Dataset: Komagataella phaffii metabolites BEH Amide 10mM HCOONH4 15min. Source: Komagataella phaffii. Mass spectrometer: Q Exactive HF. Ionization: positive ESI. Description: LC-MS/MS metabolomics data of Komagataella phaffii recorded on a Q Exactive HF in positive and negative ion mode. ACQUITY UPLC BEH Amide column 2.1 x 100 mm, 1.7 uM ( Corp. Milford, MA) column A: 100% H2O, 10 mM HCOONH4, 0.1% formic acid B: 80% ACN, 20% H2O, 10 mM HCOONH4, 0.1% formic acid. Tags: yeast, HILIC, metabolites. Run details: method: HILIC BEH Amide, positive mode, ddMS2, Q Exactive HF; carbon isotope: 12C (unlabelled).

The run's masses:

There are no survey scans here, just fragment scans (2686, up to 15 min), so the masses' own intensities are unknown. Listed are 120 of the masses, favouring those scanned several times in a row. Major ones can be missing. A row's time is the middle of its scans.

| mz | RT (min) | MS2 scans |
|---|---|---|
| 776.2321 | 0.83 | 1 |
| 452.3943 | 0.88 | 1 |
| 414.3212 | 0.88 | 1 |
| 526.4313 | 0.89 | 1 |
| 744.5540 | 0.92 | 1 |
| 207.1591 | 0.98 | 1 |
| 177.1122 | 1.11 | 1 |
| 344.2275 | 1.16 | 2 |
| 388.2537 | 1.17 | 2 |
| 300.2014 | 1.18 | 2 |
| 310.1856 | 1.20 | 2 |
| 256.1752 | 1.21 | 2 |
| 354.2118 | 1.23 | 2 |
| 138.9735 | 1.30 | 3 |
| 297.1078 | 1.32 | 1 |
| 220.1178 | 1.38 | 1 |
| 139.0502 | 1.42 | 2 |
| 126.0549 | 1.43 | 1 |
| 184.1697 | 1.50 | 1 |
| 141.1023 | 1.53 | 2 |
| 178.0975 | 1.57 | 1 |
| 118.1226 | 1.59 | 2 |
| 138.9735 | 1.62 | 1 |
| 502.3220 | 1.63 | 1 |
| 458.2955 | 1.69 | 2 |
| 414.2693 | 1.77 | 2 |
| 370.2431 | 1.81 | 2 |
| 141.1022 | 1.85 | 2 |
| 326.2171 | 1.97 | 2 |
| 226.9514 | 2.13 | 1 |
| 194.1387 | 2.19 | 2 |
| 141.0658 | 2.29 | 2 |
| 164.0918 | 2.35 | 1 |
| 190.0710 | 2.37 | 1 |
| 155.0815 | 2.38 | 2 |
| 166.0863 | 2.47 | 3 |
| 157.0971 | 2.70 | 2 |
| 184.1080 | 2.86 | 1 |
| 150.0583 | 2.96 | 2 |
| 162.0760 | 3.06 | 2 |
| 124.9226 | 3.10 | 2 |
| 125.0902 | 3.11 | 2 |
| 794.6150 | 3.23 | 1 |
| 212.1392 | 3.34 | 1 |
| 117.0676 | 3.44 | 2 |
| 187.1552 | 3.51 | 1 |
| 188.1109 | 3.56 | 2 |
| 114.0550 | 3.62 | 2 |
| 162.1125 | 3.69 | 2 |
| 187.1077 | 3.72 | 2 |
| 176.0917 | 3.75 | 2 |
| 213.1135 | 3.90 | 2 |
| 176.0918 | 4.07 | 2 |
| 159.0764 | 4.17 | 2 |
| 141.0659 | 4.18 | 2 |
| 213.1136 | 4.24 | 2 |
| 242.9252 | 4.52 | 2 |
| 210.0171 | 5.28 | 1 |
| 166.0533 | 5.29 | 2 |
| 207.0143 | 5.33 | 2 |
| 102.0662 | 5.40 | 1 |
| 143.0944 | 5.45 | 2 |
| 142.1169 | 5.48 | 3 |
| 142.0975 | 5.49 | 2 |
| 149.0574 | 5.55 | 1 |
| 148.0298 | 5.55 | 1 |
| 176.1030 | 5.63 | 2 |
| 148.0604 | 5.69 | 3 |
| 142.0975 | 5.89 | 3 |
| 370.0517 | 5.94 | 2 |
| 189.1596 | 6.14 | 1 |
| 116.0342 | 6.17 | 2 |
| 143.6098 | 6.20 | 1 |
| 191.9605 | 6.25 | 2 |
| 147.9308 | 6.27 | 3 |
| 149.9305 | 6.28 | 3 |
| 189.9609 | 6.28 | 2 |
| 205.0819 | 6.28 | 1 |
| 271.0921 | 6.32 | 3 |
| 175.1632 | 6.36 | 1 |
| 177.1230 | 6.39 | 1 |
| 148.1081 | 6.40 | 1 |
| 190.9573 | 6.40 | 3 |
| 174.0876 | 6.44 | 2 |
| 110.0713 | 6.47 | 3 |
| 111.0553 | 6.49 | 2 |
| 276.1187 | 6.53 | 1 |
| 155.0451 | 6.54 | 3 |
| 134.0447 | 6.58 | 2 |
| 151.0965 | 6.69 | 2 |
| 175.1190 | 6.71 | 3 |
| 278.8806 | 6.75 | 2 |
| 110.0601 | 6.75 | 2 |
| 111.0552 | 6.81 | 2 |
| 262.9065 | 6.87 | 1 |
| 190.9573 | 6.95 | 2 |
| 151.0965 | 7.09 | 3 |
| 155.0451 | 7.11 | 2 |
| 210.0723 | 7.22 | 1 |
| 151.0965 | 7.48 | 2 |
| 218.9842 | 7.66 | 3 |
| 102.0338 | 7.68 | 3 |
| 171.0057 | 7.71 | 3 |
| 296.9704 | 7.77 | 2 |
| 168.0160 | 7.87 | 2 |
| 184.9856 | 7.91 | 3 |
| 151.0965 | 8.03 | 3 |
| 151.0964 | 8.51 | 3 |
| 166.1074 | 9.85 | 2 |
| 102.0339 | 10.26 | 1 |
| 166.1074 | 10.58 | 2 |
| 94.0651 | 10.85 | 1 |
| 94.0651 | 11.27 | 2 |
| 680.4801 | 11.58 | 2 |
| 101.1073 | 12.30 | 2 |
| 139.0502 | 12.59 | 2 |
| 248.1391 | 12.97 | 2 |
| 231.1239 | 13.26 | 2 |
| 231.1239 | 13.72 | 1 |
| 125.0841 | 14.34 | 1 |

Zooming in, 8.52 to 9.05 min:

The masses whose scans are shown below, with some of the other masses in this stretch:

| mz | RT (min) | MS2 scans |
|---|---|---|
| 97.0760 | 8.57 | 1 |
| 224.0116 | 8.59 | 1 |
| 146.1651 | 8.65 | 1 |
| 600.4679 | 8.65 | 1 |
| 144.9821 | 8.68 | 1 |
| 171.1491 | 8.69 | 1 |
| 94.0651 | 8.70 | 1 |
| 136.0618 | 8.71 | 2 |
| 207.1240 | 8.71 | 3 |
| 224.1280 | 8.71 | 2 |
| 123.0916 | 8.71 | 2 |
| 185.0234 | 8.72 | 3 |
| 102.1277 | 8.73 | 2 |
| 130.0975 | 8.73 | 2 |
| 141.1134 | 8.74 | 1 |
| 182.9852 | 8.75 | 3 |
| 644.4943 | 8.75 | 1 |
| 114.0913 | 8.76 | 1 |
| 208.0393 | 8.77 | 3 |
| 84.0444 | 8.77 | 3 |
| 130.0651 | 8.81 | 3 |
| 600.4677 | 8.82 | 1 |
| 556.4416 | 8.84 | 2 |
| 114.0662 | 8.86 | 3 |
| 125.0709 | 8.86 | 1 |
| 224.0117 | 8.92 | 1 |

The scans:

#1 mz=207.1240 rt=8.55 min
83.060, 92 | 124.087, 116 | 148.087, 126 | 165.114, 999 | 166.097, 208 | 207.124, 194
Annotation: Likely formula C10H14N4O ([M+H]+, ion C10H15N4O+).
Peak assignments: 83.060 C4H7N2+; 124.087 C6H10N3+ (loss of C4H5NO); 148.087 C8H10N3+ (loss of C2H5NO); 165.114 C8H13N4+ (loss of C2H2O); 166.097 C8H12N3O+ (loss of C2H3N); 207.124 C10H15N4O+ precursor

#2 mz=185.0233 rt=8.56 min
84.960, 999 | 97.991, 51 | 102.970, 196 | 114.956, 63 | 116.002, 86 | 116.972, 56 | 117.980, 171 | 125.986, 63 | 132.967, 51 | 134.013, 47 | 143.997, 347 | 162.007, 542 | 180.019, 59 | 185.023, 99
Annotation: Probably not a sample metabolite as such: calcium adduct ion, CaC5H9N2O3+.

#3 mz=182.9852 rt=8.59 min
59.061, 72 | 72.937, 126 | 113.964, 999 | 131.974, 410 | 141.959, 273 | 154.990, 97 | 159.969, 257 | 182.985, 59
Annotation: Likely inorganic or metal-containing ion.

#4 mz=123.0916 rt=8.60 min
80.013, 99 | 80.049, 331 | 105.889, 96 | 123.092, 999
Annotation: Likely formula C7H10N2 ([M+H]+, ion C7H11N2+).
Peak assignments: 80.049 C5H6N+ (loss of C2H5N); 123.092 C7H11N2+ precursor
Possible structures for C7H10N2 [M+H]+ (probability): 0.14 N-methyl-N-(3-pyridylmethyl)amine, CNCc1cccnc1; 0.86 not listed

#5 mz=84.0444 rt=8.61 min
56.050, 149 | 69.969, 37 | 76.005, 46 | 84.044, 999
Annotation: Likely formula C4H5NO ([M+H]+, ion C4H6NO+).
Peak assignments: 56.050 C3H6N+ (loss of CO); 84.044 C4H6NO+ precursor

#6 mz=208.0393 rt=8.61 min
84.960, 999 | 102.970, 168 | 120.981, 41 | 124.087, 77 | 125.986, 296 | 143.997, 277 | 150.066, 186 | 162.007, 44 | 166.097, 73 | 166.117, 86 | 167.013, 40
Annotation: Likely inorganic or metal-containing ion.

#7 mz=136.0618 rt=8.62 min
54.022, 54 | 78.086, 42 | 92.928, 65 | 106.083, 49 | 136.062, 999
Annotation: Tentative composition C5H6N5+.

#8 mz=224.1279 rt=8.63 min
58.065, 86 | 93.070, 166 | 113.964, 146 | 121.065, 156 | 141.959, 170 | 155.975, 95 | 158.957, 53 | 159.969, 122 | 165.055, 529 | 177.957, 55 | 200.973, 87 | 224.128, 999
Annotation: Ion formula C12H18NO3+; adduct and structure open.
Peak assignments: 58.065 C3H8N+; 93.070 C7H9+; 121.065 C8H9O+; 165.055 C9H9O3+ (loss of C3H9N); 224.128 C12H18NO3+ precursor

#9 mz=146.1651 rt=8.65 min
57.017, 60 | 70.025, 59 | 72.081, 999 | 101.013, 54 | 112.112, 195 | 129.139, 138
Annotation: Likely spermidine, NCCCCNCCCN or a close isomer (C7H19N3, [M+H]+). Likely class: Organonitrogen compounds.
Peak assignments: 72.081 C4H10N+ (loss of C3H10N2); 129.139 C7H17N2+ (loss of NH3)
Possible structures for C7H19N3 [M+H]+ (probability): 0.45 spermidine, NCCCCNCCCN; 0.55 not listed

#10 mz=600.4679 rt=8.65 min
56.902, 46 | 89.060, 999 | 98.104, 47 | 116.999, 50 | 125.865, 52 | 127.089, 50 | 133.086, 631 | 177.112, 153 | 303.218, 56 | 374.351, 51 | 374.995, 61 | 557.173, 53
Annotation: Polidocanol, CCCCCCCCCCCCOCCOCCOCCOCCOCCOCCOCCOCCOCCO or a close isomer (C30H62O10, [M+NH4]+). Likely class: Organooxygen compounds.
Peak assignments: 89.060 C4H9O2+; 133.086 C6H13O3+; 177.112 C8H17O4+
Possible structures for C30H62O10 [M+NH4]+ (probability): 0.43 Polidocanol, CCCCCCCCCCCCOCCOCCOCCOCCOCCOCCOCCOCCOCCO; 0.57 not listed

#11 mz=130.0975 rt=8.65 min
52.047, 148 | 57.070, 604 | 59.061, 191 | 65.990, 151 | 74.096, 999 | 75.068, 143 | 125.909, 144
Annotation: Ion formula C5H12N3O+; adduct and structure open.
Peak assignments: 57.070 C4H9+ (loss of CH3N3O); 59.061 C2H7N2+ (loss of C3H5NO); 74.096 C4H12N+ (loss of CN2O)

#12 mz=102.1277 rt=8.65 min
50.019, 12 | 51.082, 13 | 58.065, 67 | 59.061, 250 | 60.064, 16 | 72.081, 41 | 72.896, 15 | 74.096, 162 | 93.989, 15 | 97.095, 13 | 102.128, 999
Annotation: Ion formula C6H16N+; adduct and structure open. Likely class: Organonitrogen compounds.
Peak assignments: 58.065 C3H8N+ (loss of C3H8); 72.081 C4H10N+ (loss of C2H6); 74.096 C4H12N+ (loss of C2H4); 102.128 C6H16N+ precursor

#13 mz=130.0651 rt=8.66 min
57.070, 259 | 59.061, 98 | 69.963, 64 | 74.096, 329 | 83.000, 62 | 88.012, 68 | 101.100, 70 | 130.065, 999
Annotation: Tentative composition C9H8N+.

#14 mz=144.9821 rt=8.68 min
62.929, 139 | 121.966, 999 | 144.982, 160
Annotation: Likely inorganic or metal-containing ion.

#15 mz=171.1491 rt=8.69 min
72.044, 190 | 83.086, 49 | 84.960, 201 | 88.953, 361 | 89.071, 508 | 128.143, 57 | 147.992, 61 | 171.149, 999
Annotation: Likely formula C9H18N2O ([M+H]+, ion C9H19N2O+).
Peak assignments: 72.044 C3H6NO+ (loss of C6H13N); 83.086 C6H11+ (loss of C3H8N2O); 89.071 C3H9N2O+ (loss of C6H10); 128.143 C8H18N+ (loss of HNCO); 171.149 C9H19N2O+ precursor
Possible structures for C9H18N2O [M+H]+ (probability): 0.25 3-Cyclohexyl-1,1-dimethylurea, CN(C)C(=O)NC1CCCCC1; 0.75 not listed

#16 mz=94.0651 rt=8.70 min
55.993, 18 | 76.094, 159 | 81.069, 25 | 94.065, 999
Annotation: Tentative composition C6H8N+.

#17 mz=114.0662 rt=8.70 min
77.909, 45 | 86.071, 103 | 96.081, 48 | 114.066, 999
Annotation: Likely formula C4H7N3O ([M+H]+, ion C4H8N3O+).
Peak assignments: 86.071 C3H8N3+ (loss of CO); 114.066 C4H8N3O+ precursor
Possible structures for C4H7N3O [M+H]+ (probability): 0.26 Creatinine, CN1CC(=O)NC1=N; 0.74 not listed

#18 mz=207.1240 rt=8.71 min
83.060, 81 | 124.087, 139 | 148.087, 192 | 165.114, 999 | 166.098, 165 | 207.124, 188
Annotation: Likely formula C10H14N4O ([M+H]+, ion C10H15N4O+).
Peak assignments: 83.060 C4H7N2+; 124.087 C6H10N3+ (loss of C4H5NO); 148.087 C8H10N3+ (loss of C2H5NO); 165.114 C8H13N4+ (loss of C2H2O); 166.098 C8H12N3O+ (loss of C2H3N); 207.124 C10H15N4O+ precursor

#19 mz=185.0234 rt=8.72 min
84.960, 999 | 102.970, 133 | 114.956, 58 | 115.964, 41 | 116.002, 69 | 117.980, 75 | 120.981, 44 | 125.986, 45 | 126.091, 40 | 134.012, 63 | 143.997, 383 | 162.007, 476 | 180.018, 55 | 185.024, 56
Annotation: Probably not a sample metabolite as such: calcium adduct ion, CaC5H9N2O3+.

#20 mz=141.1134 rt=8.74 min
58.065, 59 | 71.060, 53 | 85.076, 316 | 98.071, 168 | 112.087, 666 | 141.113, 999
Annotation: [M+H]+, C6H12N4, C1N2CN3CN1CN(C2)C3, Methenamine [level 2].
Peak assignments: 58.065 C3H8N+ (loss of C3H5N3); 71.060 C3H7N2+ (loss of C3H6N2); 85.076 C4H9N2+ (loss of C2H4N2); 98.071 C4H8N3+ (loss of C2H5N); 112.087 C5H10N3+ (loss of CH3N); 141.113 C6H13N4+ precursor

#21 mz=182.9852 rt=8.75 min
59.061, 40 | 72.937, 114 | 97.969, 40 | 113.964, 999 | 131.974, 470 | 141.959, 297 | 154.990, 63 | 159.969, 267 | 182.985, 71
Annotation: Likely inorganic or metal-containing ion.

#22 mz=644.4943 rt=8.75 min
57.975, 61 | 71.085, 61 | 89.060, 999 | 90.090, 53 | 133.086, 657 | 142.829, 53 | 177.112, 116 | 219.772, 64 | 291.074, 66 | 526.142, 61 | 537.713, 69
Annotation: Likely formula C32H66O11 ([M+NH4]+, ion C32H70NO11+). Likely class: Organooxygen compounds.
Peak assignments: 71.085 C5H11+; 89.060 C4H9O2+; 133.086 C6H13O3+; 177.112 C8H17O4+
Possible structures for C32H66O11 [M+NH4]+ (probability): 0.20 CCCCCCCCCCCCOCCOCCOCCOCCOCCOCCOCCOCCOCCOCCO; 0.06 CC(C)CC(C)CC(CC(C)C)OCCOCCOCCOCCOCCOCCOCCOCCOCCOCCO; 0.04 CCCCCCCCCCC(C)OCCOCCOCCOCCOCCOCCOCCOCCOCCOCCO (in silico); 0.70 not listed

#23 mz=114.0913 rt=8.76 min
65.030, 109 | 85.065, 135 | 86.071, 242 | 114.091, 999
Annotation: Ion formula C6H12NO+; adduct and structure open.

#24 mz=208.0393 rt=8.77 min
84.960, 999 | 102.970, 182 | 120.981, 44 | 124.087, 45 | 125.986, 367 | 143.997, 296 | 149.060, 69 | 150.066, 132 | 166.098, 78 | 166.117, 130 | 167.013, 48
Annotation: Probably not a sample metabolite as such: calcium adduct ion, CaC7H10N3O2+.

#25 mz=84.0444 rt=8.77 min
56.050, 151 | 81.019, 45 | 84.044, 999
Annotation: Likely formula C4H5NO ([M+H]+, ion C4H6NO+). A better scan would help confirm this.
Peak assignments: 56.050 C3H6N+ (loss of CO); 84.044 C4H6NO+ precursor

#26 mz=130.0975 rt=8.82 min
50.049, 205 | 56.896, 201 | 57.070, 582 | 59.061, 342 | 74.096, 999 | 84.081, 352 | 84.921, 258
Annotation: Ion formula C5H12N3O+; adduct and structure open.
Peak assignments: 57.070 C4H9+ (loss of CH3N3O); 59.061 C2H7N2+ (loss of C3H5NO); 74.096 C4H12N+ (loss of CN2O)

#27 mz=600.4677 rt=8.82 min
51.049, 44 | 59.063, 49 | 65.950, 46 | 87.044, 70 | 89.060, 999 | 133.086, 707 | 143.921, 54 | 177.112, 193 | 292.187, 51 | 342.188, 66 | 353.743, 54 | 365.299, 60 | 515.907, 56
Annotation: Polidocanol, CCCCCCCCCCCCOCCOCCOCCOCCOCCOCCOCCOCCOCCO or a close isomer (C30H62O10, [M+NH4]+). Likely class: Organooxygen compounds.
Peak assignments: 87.044 C4H7O2+; 89.060 C4H9O2+; 133.086 C6H13O3+; 177.112 C8H17O4+
Possible structures for C30H62O10 [M+NH4]+ (probability): 0.43 Polidocanol, CCCCCCCCCCCCOCCOCCOCCOCCOCCOCCOCCOCCOCCO; 0.57 not listed

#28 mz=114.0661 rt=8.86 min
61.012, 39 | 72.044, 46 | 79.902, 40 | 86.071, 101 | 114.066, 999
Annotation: Likely formula C4H7N3O ([M+H]+, ion C4H8N3O+).
Peak assignments: 72.044 C3H6NO+ (loss of CH2N2); 86.071 C3H8N3+ (loss of CO); 114.066 C4H8N3O+ precursor
Possible structures for C4H7N3O [M+H]+ (probability): 0.18 Creatinine, Cn1cc(O)nc1N; 0.82 not listed

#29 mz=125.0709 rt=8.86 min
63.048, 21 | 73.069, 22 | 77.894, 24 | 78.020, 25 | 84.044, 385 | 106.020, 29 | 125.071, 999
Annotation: Ion formula C6H9N2O+; adduct and structure open.
Peak assignments: 84.044 C4H6NO+ (loss of C2H3N); 125.071 C6H9N2O+ precursor

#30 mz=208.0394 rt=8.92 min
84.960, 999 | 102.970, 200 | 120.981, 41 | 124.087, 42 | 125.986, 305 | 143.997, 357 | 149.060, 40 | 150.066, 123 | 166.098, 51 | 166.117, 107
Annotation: Probably not a sample metabolite as such: calcium adduct ion, CaC7H10N3O2+.

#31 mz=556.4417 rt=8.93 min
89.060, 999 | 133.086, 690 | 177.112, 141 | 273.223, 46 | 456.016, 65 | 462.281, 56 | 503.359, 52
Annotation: Tentatively Octaethylene glycol monododecyl ether, CCCCCCCCCCCCOCCOCCOCCOCCOCCOCCOCCOCCO or a related isomer (C28H58O9, [M+NH4]+). Likely class: Organooxygen compounds.
Peak assignments: 89.060 C4H9O2+; 133.086 C6H13O3+; 177.112 C8H17O4+
Possible structures for C28H58O9 [M+NH4]+ (probability): 0.41 Octaethylene glycol monododecyl ether, CCCCCCCCCCCCOCCOCCOCCOCCOCCOCCOCCOCCO; 0.59 not listed

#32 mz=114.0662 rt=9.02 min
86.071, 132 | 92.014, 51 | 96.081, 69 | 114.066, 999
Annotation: Likely formula C4H7N3O ([M+H]+, ion C4H8N3O+).
Peak assignments: 86.071 C3H8N3+ (loss of CO); 114.066 C4H8N3O+ precursor
Possible structures for C4H7N3O [M+H]+ (probability): 0.27 Creatinine, CN1CC(=O)NC1=N; 0.73 not listed

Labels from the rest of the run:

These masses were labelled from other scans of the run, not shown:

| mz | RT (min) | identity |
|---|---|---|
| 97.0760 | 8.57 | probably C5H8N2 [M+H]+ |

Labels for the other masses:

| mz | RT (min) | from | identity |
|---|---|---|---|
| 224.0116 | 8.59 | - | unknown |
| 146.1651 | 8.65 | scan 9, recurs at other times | likely spermidine or an isomer, C7H19N3 [M+H]+ (perhaps background, or a peak's tail) |
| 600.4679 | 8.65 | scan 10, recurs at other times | Polidocanol or an isomer, C30H62O10 [M+NH4]+, usually a lab contaminant (perhaps background, or a peak's tail) |
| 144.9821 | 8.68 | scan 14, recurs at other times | probably an inorganic or metal-containing ion (perhaps background, or a peak's tail) |
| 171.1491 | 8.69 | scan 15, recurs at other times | probably C9H18N2O [M+H]+ (perhaps background, or a peak's tail) |
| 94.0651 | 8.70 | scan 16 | tentatively C6H8N+ |
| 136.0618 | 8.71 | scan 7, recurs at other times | tentatively C5H6N5+ (perhaps background, or a peak's tail) |
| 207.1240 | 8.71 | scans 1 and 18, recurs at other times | probably C10H14N4O [M+H]+ (perhaps background, or a peak's tail) |
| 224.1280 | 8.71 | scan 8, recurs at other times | C12H18NO3+ (perhaps background, or a peak's tail) |
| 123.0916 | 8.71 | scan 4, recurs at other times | probably C7H10N2 [M+H]+ (perhaps background, or a peak's tail) |
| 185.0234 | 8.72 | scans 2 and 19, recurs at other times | probably a calcium adduct ion (perhaps background, or a peak's tail) |
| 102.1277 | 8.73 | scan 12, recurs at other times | C6H16N+ (perhaps background, or a peak's tail) |
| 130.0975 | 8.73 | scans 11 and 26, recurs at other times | C5H12N3O+ (perhaps background, or a peak's tail) |
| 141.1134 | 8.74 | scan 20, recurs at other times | putatively Methenamine, C6H12N4 [M+H]+, usually a lab contaminant (perhaps background, or a peak's tail) |
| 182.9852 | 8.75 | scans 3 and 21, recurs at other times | probably an inorganic or metal-containing ion (perhaps background, or a peak's tail) |
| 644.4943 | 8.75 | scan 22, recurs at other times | probably C32H66O11 [M+NH4]+ (perhaps background, or a peak's tail) |
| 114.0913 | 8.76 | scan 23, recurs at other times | probably C6H12NO+ (perhaps background, or a peak's tail) |
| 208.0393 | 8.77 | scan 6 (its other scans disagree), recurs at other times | probably an inorganic or metal-containing ion (perhaps background, or a peak's tail) |
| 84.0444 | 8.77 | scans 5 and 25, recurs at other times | probably C4H5NO [M+H]+ (perhaps background, or a peak's tail) |
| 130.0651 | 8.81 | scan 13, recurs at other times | tentatively C9H8N+ (perhaps background, or a peak's tail) |
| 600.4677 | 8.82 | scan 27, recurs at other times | Polidocanol or an isomer, C30H62O10 [M+NH4]+, usually a lab contaminant (perhaps background, or a peak's tail) |
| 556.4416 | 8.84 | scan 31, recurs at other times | tentatively Octaethylene glycol monododecyl ether or an isomer, C28H58O9 [M+NH4]+, usually a lab contaminant (perhaps background, or a peak's tail) |
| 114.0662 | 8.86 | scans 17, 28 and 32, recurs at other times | probably C4H7N3O [M+H]+ (perhaps background, or a peak's tail) |
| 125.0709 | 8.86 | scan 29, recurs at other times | C6H9N2O+ (perhaps background, or a peak's tail) |
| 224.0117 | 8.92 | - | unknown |